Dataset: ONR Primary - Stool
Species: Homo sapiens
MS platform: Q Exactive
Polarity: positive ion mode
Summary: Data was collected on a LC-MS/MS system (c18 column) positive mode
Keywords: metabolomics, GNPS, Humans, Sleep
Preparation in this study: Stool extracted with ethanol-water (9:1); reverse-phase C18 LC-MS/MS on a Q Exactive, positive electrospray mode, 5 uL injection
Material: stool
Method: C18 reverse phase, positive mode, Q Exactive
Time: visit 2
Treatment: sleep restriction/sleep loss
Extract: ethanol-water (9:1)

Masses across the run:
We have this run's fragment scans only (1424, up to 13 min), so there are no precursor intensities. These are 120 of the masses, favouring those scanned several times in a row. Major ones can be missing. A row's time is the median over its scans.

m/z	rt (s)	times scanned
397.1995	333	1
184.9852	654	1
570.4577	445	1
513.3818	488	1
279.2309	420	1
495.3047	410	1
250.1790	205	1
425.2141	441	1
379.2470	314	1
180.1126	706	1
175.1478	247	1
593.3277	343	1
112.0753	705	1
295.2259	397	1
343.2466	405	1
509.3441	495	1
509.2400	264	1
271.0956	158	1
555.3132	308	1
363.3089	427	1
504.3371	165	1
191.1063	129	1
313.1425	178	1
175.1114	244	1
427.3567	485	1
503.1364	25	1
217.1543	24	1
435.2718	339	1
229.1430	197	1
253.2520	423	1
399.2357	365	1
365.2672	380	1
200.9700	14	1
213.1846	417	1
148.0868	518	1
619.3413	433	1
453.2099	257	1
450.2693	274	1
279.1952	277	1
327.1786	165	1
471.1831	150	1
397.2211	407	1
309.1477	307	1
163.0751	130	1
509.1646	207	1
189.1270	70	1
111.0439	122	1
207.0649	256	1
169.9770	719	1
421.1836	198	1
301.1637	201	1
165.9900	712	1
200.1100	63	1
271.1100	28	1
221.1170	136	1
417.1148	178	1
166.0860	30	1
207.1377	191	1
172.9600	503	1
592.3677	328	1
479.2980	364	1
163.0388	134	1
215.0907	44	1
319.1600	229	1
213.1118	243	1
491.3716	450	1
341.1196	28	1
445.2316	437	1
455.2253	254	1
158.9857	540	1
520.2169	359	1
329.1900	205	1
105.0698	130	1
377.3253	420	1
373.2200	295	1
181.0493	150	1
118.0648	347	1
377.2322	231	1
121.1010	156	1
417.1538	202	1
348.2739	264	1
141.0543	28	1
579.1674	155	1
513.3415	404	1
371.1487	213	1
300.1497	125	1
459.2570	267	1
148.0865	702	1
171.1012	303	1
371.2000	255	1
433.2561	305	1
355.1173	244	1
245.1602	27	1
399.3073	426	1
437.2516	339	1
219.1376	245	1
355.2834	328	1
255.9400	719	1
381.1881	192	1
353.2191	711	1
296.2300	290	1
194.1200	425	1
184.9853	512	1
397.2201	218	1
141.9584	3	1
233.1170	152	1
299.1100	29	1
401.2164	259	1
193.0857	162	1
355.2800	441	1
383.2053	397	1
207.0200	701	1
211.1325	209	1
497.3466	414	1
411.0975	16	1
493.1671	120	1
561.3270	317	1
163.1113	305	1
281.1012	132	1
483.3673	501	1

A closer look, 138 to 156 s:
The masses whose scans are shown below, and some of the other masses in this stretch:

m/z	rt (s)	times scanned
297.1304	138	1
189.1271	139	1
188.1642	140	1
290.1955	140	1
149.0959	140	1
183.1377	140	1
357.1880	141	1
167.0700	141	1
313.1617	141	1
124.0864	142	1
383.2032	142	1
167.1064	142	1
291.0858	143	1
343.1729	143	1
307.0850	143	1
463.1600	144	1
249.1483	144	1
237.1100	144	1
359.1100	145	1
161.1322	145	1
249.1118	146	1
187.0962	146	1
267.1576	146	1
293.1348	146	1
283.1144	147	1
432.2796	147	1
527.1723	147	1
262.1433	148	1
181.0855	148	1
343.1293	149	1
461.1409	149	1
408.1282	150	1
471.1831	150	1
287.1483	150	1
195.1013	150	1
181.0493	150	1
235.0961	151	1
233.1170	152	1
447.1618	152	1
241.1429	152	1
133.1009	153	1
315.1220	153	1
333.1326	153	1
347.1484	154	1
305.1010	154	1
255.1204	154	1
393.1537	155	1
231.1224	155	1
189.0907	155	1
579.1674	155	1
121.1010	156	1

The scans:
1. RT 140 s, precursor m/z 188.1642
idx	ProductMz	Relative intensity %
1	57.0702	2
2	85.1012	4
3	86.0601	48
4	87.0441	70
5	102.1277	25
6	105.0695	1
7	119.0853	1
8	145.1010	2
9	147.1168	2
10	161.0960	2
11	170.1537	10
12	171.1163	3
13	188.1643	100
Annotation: Likely formula C10H21NO2 ([M+H]+, ion C10H22NO2+). Confidence 0.99. Likely class: Carboxylic acids and derivatives.
Peaks:
188.1643 = C10H22NO2+ (precursor)
170.1537 = C10H20NO+ loss of H2O
102.1277 = C6H16N+ loss of C4H6O2
87.0441 = C4H7O2+
86.0601 = C4H8NO+
85.1012 = C6H13+
Structure candidates for C10H21NO2 [M+H]+, most likely first:
4-(hexylamino)butanoic acid, CCCCCCNCCCC(=O)O (48%)
other (52%)

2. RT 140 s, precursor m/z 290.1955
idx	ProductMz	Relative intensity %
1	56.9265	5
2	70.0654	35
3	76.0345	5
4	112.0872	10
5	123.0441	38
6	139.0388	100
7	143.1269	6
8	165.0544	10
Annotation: Tentative composition C14H28NO5+. This scan alone may not settle the call. Confidence 0.89.
Peaks:
139.0388 = C7H7O3+
123.0441 = C7H7O2+
70.0654 = C4H8N+

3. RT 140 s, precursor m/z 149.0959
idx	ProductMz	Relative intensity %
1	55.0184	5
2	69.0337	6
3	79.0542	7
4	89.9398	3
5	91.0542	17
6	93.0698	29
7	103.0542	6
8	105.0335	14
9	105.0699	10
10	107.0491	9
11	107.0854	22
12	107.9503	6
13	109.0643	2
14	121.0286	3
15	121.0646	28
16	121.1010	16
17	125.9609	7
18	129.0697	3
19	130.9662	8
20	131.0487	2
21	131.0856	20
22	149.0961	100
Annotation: The ion is C10H13O+. Confidence 1.00.
Peaks:
149.0961 = C10H13O+ (precursor)
131.0856 = C10H11+ loss of H2O
121.1010 = C9H13+ loss of CO
121.0646 = C8H9O+ loss of C2H4
109.0643 = C7H9O+ loss of C3H4
107.0854 = C8H11+ loss of C2H2O
107.0491 = C7H7O+ loss of C3H6
105.0699 = C8H9+ loss of C2H4O
105.0335 = C7H5O+ loss of C3H8
103.0542 = C8H7+ loss of C2H6O
93.0698 = C7H9+ loss of C3H4O
91.0542 = C7H7+ loss of C3H6O
79.0542 = C6H7+ loss of C4H6O
69.0337 = C4H5O+ loss of C6H8
55.0184 = C3H3O+ loss of C7H10

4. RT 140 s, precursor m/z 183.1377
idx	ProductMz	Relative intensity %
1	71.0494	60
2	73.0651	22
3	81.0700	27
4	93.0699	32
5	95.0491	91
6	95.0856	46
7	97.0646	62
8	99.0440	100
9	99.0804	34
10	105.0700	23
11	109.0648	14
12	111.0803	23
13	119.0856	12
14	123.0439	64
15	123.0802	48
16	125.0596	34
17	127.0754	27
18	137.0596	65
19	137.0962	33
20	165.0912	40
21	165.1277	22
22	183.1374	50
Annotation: The ion is C11H19O2+. Confidence 1.00.
Peaks:
183.1374 = C11H19O2+ (precursor)
165.1277 = C11H17O+ loss of H2O
137.0962 = C9H13O+ loss of C2H6O
127.0754 = C7H11O2+ loss of C4H8
125.0596 = C7H9O2+ loss of C4H10
123.0802 = C8H11O+ loss of C3H8O
119.0856 = C9H11+
111.0803 = C7H11O+ loss of C4H8O
109.0648 = C7H9O+ loss of C4H10O
105.0700 = C8H9+
99.0804 = C6H11O+ loss of C5H8O
99.0440 = C5H7O2+ loss of C6H12
97.0646 = C6H9O+ loss of C5H10O
95.0856 = C7H11+ loss of C4H8O2
95.0491 = C6H7O+ loss of C5H12O
93.0699 = C7H9+ loss of C4H10O2
81.0700 = C6H9+
73.0651 = C4H9O+
71.0494 = C4H7O+

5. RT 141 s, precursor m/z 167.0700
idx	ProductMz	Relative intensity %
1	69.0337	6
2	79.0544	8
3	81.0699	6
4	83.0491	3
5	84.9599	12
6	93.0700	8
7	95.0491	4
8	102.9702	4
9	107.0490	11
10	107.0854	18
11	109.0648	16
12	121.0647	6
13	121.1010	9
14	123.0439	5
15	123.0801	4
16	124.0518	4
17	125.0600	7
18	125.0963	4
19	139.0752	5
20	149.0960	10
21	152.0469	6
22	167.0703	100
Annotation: Likely formula C9H10O3 ([M+H]+, ion C9H11O3+). Confidence 0.83.
Peaks:
167.0703 = C9H11O3+ (precursor)
152.0469 = C8H8O3+•
139.0752 = C8H11O2+ loss of CO
125.0600 = C7H9O2+ loss of C2H2O
124.0518 = C7H8O2+•
123.0801 = C8H11O+ loss of CO2
123.0439 = C7H7O2+ loss of C2H4O
121.0647 = C8H9O+ loss of CH2O2
109.0648 = C7H9O+ loss of C2H2O2
107.0490 = C7H7O+ loss of C2H4O2
95.0491 = C6H7O+ loss of C3H4O2
93.0700 = C7H9+ loss of C2H2O3
83.0491 = C5H7O+ loss of C4H4O2
81.0699 = C6H9+ loss of C3H2O3
79.0544 = C6H7+ loss of C3H4O3
69.0337 = C4H5O+ loss of C5H6O2

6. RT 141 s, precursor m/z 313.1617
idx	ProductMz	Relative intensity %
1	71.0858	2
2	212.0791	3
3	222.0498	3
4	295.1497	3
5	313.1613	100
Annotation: Tentative composition C14H26NaO6+. This scan alone may not settle the call.

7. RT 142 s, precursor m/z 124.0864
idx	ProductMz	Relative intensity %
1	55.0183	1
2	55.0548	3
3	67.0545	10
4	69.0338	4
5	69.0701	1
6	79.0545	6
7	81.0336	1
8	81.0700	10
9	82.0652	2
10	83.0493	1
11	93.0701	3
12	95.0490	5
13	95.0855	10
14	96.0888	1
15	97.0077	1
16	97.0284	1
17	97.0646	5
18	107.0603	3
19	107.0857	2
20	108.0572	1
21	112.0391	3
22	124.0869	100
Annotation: Likely formula C6H9N3 ([M+H]+, ion C6H10N3+).

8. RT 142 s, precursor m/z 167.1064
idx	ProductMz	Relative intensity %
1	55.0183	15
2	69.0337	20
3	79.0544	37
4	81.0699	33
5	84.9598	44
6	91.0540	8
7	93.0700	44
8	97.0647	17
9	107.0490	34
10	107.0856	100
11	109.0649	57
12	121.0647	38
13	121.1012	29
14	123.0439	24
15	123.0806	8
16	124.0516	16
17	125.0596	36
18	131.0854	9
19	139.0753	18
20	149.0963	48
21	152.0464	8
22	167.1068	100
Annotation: The ion is C10H15O2+. Confidence 1.00.
Peaks:
167.1068 = C10H15O2+ (precursor)
149.0963 = C10H13O+ loss of H2O
139.0753 = C8H11O2+ loss of C2H4
131.0854 = C10H11+ loss of 2 H2O
125.0596 = C7H9O2+ loss of C3H6
124.0516 = C7H8O2+•
123.0806 = C8H11O+ loss of C2H4O
123.0439 = C7H7O2+ loss of C3H8
121.1012 = C9H13+ loss of CH2O2
121.0647 = C8H9O+ loss of C2H6O
109.0649 = C7H9O+ loss of C3H6O
107.0856 = C8H11+ loss of C2H4O2
107.0490 = C7H7O+ loss of C3H8O
97.0647 = C6H9O+ loss of C4H6O
93.0700 = C7H9+ loss of C3H6O2
91.0540 = C7H7+ loss of C3H8O2
81.0699 = C6H9+ loss of C4H6O2
79.0544 = C6H7+ loss of C4H8O2
69.0337 = C4H5O+ loss of C6H10O
55.0183 = C3H3O+

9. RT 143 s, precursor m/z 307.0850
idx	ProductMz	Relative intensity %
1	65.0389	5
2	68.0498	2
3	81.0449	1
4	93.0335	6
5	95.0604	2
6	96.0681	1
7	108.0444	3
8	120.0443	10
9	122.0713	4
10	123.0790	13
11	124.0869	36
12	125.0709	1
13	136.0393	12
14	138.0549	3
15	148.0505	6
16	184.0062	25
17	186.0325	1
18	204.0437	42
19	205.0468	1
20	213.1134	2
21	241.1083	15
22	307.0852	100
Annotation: [M+H]+ of C13H14N4O3S, probably Cc1cc(C)nc(NS(=O)(=O)c2ccc(NC=O)cc2)n1. Confidence 0.73. Likely class: Benzene and substituted derivatives.
Peaks:
307.0852 = C13H15N4O3S+ (precursor)
241.1083 = C13H13N4O+ loss of H2O2S
213.1134 = C12H13N4+ loss of CH2O3S
204.0437 = C6H10N3O3S+
184.0062 = C7H6NO3S+ from *S(=O)(=O)c1ccc(NC=O)cc1
148.0505 = C7H6N3O+
138.0549 = C7H8NO2+
136.0393 = C7H6NO2+
124.0869 = C6H10N3+ from *Nc1nc(C)cc(C)n1
123.0790 = C6H9N3+•
122.0713 = C6H8N3+ from *Nc1nc(C)cc(C)n1
120.0443 = C7H6NO+ from *c1ccc(NC=O)cc1
108.0444 = C6H6NO+
95.0604 = C5H7N2+
93.0335 = C6H5O+
68.0498 = C4H6N+
65.0389 = C5H5+
Structure candidates for C13H14N4O3S [M+H]+, most likely first:
Cc1cc(C)nc(NS(=O)(=O)c2ccc(NC=O)cc2)n1 (73%)
other (27%)

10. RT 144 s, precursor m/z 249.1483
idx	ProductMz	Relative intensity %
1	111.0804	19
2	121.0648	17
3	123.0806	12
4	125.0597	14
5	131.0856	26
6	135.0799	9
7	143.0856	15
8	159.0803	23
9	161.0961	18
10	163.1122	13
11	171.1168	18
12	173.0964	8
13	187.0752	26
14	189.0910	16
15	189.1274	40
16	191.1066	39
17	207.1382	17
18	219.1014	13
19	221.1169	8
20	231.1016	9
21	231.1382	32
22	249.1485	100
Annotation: The ion is C15H21O3+. Confidence 1.00.
Peaks:
249.1485 = C15H21O3+ (precursor)
231.1382 = C15H19O2+ loss of H2O
221.1169 = C13H17O3+ loss of C2H4
219.1014 = C13H15O3+ loss of C2H6
207.1382 = C13H19O2+ loss of C2H2O
191.1066 = C12H15O2+ loss of C3H6O
189.1274 = C13H17O+ loss of C2H4O2
189.0910 = C12H13O2+ loss of C3H8O
187.0752 = C12H11O2+
173.0964 = C12H13O+ loss of C3H8O2
171.1168 = C13H15+ loss of C2H6O3
163.1122 = C11H15O+ loss of C4H6O2
161.0961 = C11H13O+ loss of C4H8O2
159.0803 = C11H11O+ loss of C4H10O2
143.0856 = C11H11+
135.0799 = C9H11O+
131.0856 = C10H11+
125.0597 = C7H9O2+
123.0806 = C8H11O+
121.0648 = C8H9O+
111.0804 = C7H11O+

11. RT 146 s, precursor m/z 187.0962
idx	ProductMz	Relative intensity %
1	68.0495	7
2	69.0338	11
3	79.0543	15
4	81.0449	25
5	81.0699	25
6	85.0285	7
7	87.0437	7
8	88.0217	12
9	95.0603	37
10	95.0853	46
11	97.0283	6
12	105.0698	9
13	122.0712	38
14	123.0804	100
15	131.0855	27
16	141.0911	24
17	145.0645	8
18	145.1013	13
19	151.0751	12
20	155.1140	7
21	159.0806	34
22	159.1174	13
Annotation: Likely formula C9H14O4 ([M+H]+, ion C9H15O4+). Confidence 0.85.
Peaks:
151.0751 = C9H11O2+ loss of 2 H2O
141.0911 = C8H13O2+ loss of CH2O2
123.0804 = C8H11O+ loss of CH2O2 + H2O
105.0698 = C8H9+
97.0283 = C5H5O2+ loss of C4H10O2
95.0853 = C7H11+ loss of C2H4O4
87.0437 = C4H7O2+
85.0285 = C4H5O2+
81.0699 = C6H9+
79.0543 = C6H7+
69.0338 = C4H5O+

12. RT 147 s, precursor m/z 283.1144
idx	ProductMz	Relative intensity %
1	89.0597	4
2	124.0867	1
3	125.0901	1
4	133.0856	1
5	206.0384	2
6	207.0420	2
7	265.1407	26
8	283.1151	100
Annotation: Tentative composition C12H20NaO6+. This ion alone may not settle the call.

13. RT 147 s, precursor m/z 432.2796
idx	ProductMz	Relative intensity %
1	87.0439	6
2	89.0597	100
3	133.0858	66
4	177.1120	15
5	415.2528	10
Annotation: [M+NH4]+ of C18H38O10, probably Nonaethylene glycol, OCCOCCOCCOCCOCCOCCOCCOCCOCCO. Confidence 0.88. Likely class: Organooxygen compounds.
Peaks:
415.2528 = C18H39O10+ loss of NH3
177.1120 = C8H17O4+ from *CCOCCOCCOCCO
133.0858 = C6H13O3+ from *CCOCCOCCO
89.0597 = C4H9O2+ from *CCOCCO
87.0439 = C4H7O2+
Structure candidates for C18H38O10 [M+NH4]+, most likely first:
Nonaethylene glycol, OCCOCCOCCOCCOCCOCCOCCOCCOCCO (88%)
other (12%)

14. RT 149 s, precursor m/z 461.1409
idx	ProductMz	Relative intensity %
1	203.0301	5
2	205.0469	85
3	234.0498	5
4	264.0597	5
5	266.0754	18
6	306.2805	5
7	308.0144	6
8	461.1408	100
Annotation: Likely formula C21H26O10 ([M+Na]+, ion C21H26NaO10+). Confidence 0.85.
Peaks:
461.1408 = C21H26NaO10+ (precursor)
266.0754 = C11H15NaO6+•
205.0469 = C9H10NaO4+
Structure candidates for C21H26O10 [M+Na]+, most likely first:
COc1cc(C(=O)C(CO)Oc2c(OC)cc(C(O)C(O)CO)cc2OC)ccc1O (in silico) (23%)
other (77%)

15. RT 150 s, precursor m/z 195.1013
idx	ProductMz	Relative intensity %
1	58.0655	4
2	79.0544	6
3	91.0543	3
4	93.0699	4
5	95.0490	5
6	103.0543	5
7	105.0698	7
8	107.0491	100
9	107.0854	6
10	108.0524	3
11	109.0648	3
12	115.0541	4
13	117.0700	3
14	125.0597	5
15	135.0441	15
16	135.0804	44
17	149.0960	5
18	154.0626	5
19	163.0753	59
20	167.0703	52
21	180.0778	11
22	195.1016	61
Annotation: The ion is C11H15O3+. Confidence 1.00.
Peaks:
195.1016 = C11H15O3+ (precursor)
180.0778 = C10H12O3+•
167.0703 = C9H11O3+ loss of C2H4
163.0753 = C10H11O2+ loss of CH4O
149.0960 = C10H13O+ loss of CH2O2
135.0804 = C9H11O+ loss of C2H4O2
135.0441 = C8H7O2+ loss of C3H8O
125.0597 = C7H9O2+ loss of C4H6O
107.0854 = C8H11+ loss of C3H4O3
107.0491 = C7H7O+ loss of C4H8O2
105.0698 = C8H9+ loss of C3H6O3
103.0543 = C8H7+ loss of C3H8O3
95.0490 = C6H7O+
93.0699 = C7H9+
79.0544 = C6H7+

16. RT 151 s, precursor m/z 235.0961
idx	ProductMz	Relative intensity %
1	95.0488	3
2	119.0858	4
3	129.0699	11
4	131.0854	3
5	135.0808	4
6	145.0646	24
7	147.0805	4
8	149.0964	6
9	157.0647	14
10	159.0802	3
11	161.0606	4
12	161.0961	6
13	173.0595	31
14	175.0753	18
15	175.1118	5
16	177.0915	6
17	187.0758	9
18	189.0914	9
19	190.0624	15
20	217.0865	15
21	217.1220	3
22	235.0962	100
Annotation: The ion is C13H15O4+. Confidence 1.00.
Peaks:
235.0962 = C13H15O4+ (precursor)
217.0865 = C13H13O3+ loss of H2O
190.0624 = C11H10O3+•
189.0914 = C12H13O2+ loss of CH2O2
187.0758 = C12H11O2+ loss of CH4O2
177.0915 = C11H13O2+ loss of C2H2O2
175.0753 = C11H11O2+ loss of C2H4O2
173.0595 = C11H9O2+ loss of C2H6O2
161.0961 = C11H13O+ loss of C2H2O3
161.0606 = C10H9O2+ loss of C3H6O2
159.0802 = C11H11O+ loss of C2H4O3
157.0647 = C11H9O+ loss of C2H6O3
149.0964 = C10H13O+ loss of C3H2O3
147.0805 = C10H11O+ loss of C3H4O3
145.0646 = C10H9O+ loss of C3H6O3
135.0808 = C9H11O+
131.0854 = C10H11+
129.0699 = C10H9+
119.0858 = C9H11+
95.0488 = C6H7O+

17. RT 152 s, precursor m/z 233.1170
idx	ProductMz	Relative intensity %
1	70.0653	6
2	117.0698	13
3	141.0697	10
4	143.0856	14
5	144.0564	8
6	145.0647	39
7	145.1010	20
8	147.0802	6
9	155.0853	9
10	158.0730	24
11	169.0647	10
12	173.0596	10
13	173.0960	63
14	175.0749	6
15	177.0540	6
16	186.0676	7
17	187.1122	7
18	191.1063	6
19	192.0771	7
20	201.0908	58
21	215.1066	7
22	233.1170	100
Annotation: The ion is C14H17O3+. Confidence 1.00.
Peaks:
233.1170 = C14H17O3+ (precursor)
215.1066 = C14H15O2+ loss of H2O
201.0908 = C13H13O2+ loss of CH4O
192.0771 = C11H12O3+•
191.1063 = C12H15O2+ loss of C2H2O
187.1122 = C13H15O+ loss of CH2O2
186.0676 = C12H10O2+•
177.0540 = C10H9O3+ loss of C4H8
175.0749 = C11H11O2+ loss of C3H6O
173.0960 = C12H13O+ loss of C2H4O2
173.0596 = C11H9O2+ loss of C3H8O
169.0647 = C12H9O+
158.0730 = C11H10O+•
155.0853 = C12H11+ loss of C2H6O3
147.0802 = C10H11O+ loss of C4H6O2
145.1010 = C11H13+ loss of C3H4O3
145.0647 = C10H9O+ loss of C4H8O2
144.0564 = C10H8O+•
143.0856 = C11H11+ loss of C3H6O3
141.0697 = C11H9+ loss of C3H8O3
117.0698 = C9H9+

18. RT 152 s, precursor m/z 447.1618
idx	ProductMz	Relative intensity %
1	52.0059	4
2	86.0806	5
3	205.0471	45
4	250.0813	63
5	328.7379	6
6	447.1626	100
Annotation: The ion is C21H28NaO9+. Confidence 0.92.
Peaks:
447.1626 = C21H28NaO9+ (precursor)
250.0813 = C11H15NaO5+•
205.0471 = C9H10NaO4+

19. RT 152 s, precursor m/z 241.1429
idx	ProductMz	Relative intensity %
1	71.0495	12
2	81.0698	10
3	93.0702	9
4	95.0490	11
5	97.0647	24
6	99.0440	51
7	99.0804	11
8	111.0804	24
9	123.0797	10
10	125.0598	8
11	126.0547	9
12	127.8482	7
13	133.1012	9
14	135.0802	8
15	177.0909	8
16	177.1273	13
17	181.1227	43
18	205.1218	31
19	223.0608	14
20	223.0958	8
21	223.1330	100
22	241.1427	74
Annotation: The ion is C13H21O4+. Confidence 0.99.
Peaks:
241.1427 = C13H21O4+ (precursor)
223.1330 = C13H19O3+ loss of H2O
205.1218 = C13H17O2+ loss of 2 H2O
181.1227 = C11H17O2+ loss of C2H4O2
177.1273 = C12H17O+ loss of CH2O2 + H2O
177.0909 = C11H13O2+
135.0802 = C9H11O+
133.1012 = C10H13+
125.0598 = C7H9O2+
123.0797 = C8H11O+
111.0804 = C7H11O+
99.0804 = C6H11O+
99.0440 = C5H7O2+
97.0647 = C6H9O+
95.0490 = C6H7O+
93.0702 = C7H9+
81.0698 = C6H9+
71.0495 = C4H7O+

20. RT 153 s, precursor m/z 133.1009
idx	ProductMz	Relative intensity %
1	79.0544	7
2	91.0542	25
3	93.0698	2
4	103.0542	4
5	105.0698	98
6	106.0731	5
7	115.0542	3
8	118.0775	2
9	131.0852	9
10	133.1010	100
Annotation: The ion is C10H13+. Confidence 1.00.
Peaks:
133.1010 = C10H13+ (precursor)
105.0698 = C8H9+ loss of C2H4
103.0542 = C8H7+ loss of C2H6
91.0542 = C7H7+ loss of C3H6
79.0544 = C6H7+ loss of C4H6

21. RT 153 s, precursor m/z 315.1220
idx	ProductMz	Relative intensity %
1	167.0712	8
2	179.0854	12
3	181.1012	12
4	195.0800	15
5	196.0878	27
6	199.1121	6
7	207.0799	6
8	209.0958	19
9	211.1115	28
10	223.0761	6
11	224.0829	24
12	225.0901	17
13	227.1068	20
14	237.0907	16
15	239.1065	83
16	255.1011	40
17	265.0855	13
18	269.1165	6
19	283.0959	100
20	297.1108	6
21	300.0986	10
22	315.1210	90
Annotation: The ion is C18H19O5+. Confidence 1.00.
Peaks:
315.1210 = C18H19O5+ (precursor)
300.0986 = C17H16O5+•
297.1108 = C18H17O4+ loss of H2O
283.0959 = C17H15O4+ loss of CH4O
269.1165 = C17H17O3+ loss of CH2O2
265.0855 = C17H13O3+
255.1011 = C16H15O3+ loss of C2H4O2
239.1065 = C16H15O2+ loss of C2H4O3
237.0907 = C16H13O2+ loss of C2H6O3
227.1068 = C15H15O2+ loss of C3H4O3
225.0901 = C15H13O2+ loss of C3H6O3
224.0829 = C15H12O2+•
223.0761 = C15H11O2+ loss of C3H8O3
211.1115 = C15H15O+
209.0958 = C15H13O+
207.0799 = C15H11O+
199.1121 = C14H15O+
196.0878 = C14H12O+•
195.0800 = C14H11O+
181.1012 = C14H13+
179.0854 = C14H11+

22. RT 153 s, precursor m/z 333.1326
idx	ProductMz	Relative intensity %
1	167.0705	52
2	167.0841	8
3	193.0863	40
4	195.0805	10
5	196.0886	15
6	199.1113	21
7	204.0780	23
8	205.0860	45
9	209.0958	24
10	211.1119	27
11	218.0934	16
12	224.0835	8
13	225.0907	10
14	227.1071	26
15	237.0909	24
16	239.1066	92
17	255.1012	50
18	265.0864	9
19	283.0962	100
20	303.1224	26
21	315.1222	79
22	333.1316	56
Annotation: The ion is C18H21O6+. Confidence 0.98.
Peaks:
333.1316 = C18H21O6+ (precursor)
315.1222 = C18H19O5+ loss of H2O
303.1224 = C17H19O5+ loss of CH2O
283.0962 = C17H15O4+
265.0864 = C17H13O3+
255.1012 = C16H15O3+ loss of C2H6O3
239.1066 = C16H15O2+ loss of C2H6O4
237.0909 = C16H13O2+
227.1071 = C15H15O2+
225.0907 = C15H13O2+
218.0934 = C13H14O3+•
211.1119 = C15H15O+
209.0958 = C15H13O+
205.0860 = C12H13O3+
204.0780 = C12H12O3+•
199.1113 = C14H15O+
196.0886 = C14H12O+•
195.0805 = C14H11O+
193.0863 = C11H13O3+
167.0705 = C9H11O3+

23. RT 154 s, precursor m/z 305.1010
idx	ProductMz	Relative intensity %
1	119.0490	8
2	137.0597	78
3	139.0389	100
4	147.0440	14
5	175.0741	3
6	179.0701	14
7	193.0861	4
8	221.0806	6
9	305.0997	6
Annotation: [M+H]+ of C16H16O6; best candidate, uncertain: Symplocosidin, COc1cc(C2Oc3cc(O)cc(O)c3CC2O)ccc1O. Confidence 0.58. Likely class: Flavonoids.
Peaks:
305.0997 = C16H17O6+ (precursor)
221.0806 = C12H13O4+ loss of C4H4O2
193.0861 = C11H13O3+
179.0701 = C10H11O3+
147.0440 = C9H7O2+
139.0389 = C7H7O3+
137.0597 = C8H9O2+
119.0490 = C8H7O+
Structure candidates for C16H16O6 [M+H]+, most likely first:
Symplocosidin, COc1cc(C2Oc3cc(O)cc(O)c3CC2O)ccc1O (58%)
4'-O-Methylcatechin, COc1ccc(C2Oc3cc(O)cc(O)c3CC2O)cc1O (10%)
other (32%)

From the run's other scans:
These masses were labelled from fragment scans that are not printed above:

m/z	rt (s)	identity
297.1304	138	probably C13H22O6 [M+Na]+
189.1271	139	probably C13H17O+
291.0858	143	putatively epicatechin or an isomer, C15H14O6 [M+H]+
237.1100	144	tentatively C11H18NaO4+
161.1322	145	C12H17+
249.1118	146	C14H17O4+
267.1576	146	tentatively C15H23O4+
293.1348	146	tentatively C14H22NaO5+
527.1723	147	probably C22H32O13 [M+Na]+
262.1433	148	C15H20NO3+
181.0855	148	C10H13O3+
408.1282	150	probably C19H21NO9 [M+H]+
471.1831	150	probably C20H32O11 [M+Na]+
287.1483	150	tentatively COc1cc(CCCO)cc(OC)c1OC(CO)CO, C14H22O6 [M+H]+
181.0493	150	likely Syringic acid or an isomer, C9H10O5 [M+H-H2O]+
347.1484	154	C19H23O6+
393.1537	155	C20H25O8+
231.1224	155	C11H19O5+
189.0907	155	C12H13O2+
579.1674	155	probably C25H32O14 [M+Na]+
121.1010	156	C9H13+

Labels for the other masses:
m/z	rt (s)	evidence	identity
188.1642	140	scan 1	probably C10H21NO2 [M+H]+
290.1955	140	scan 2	tentatively C14H28NO5+
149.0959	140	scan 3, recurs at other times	C10H13O+ (perhaps background, or a peak's tail)
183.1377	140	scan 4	C11H19O2+
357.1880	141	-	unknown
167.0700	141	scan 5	probably C9H10O3 [M+H]+
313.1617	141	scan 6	tentatively C14H26NaO6+
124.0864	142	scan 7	probably C6H9N3 [M+H]+
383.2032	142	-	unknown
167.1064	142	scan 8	C10H15O2+
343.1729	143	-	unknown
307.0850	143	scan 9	likely Cc1cc(C)nc(NS(=O)(=O)c2ccc(NC=O)cc2)n1, C13H14N4O3S [M+H]+
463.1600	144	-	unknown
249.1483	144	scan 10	C15H21O3+
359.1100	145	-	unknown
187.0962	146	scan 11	probably C9H14O4 [M+H]+
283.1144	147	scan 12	tentatively C12H20NaO6+
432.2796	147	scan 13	likely Nonaethylene glycol, C18H38O10 [M+NH4]+, usually a lab contaminant
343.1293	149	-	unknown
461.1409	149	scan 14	probably C21H26O10 [M+Na]+
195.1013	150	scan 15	C11H15O3+
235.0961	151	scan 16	C13H15O4+
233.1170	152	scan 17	C14H17O3+
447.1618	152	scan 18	C21H28NaO9+
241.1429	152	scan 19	C13H21O4+
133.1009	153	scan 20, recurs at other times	C10H13+ (perhaps background, or a peak's tail)
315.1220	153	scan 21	C18H19O5+
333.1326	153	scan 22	C18H21O6+
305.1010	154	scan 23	tentatively Symplocosidin, C16H16O6 [M+H]+
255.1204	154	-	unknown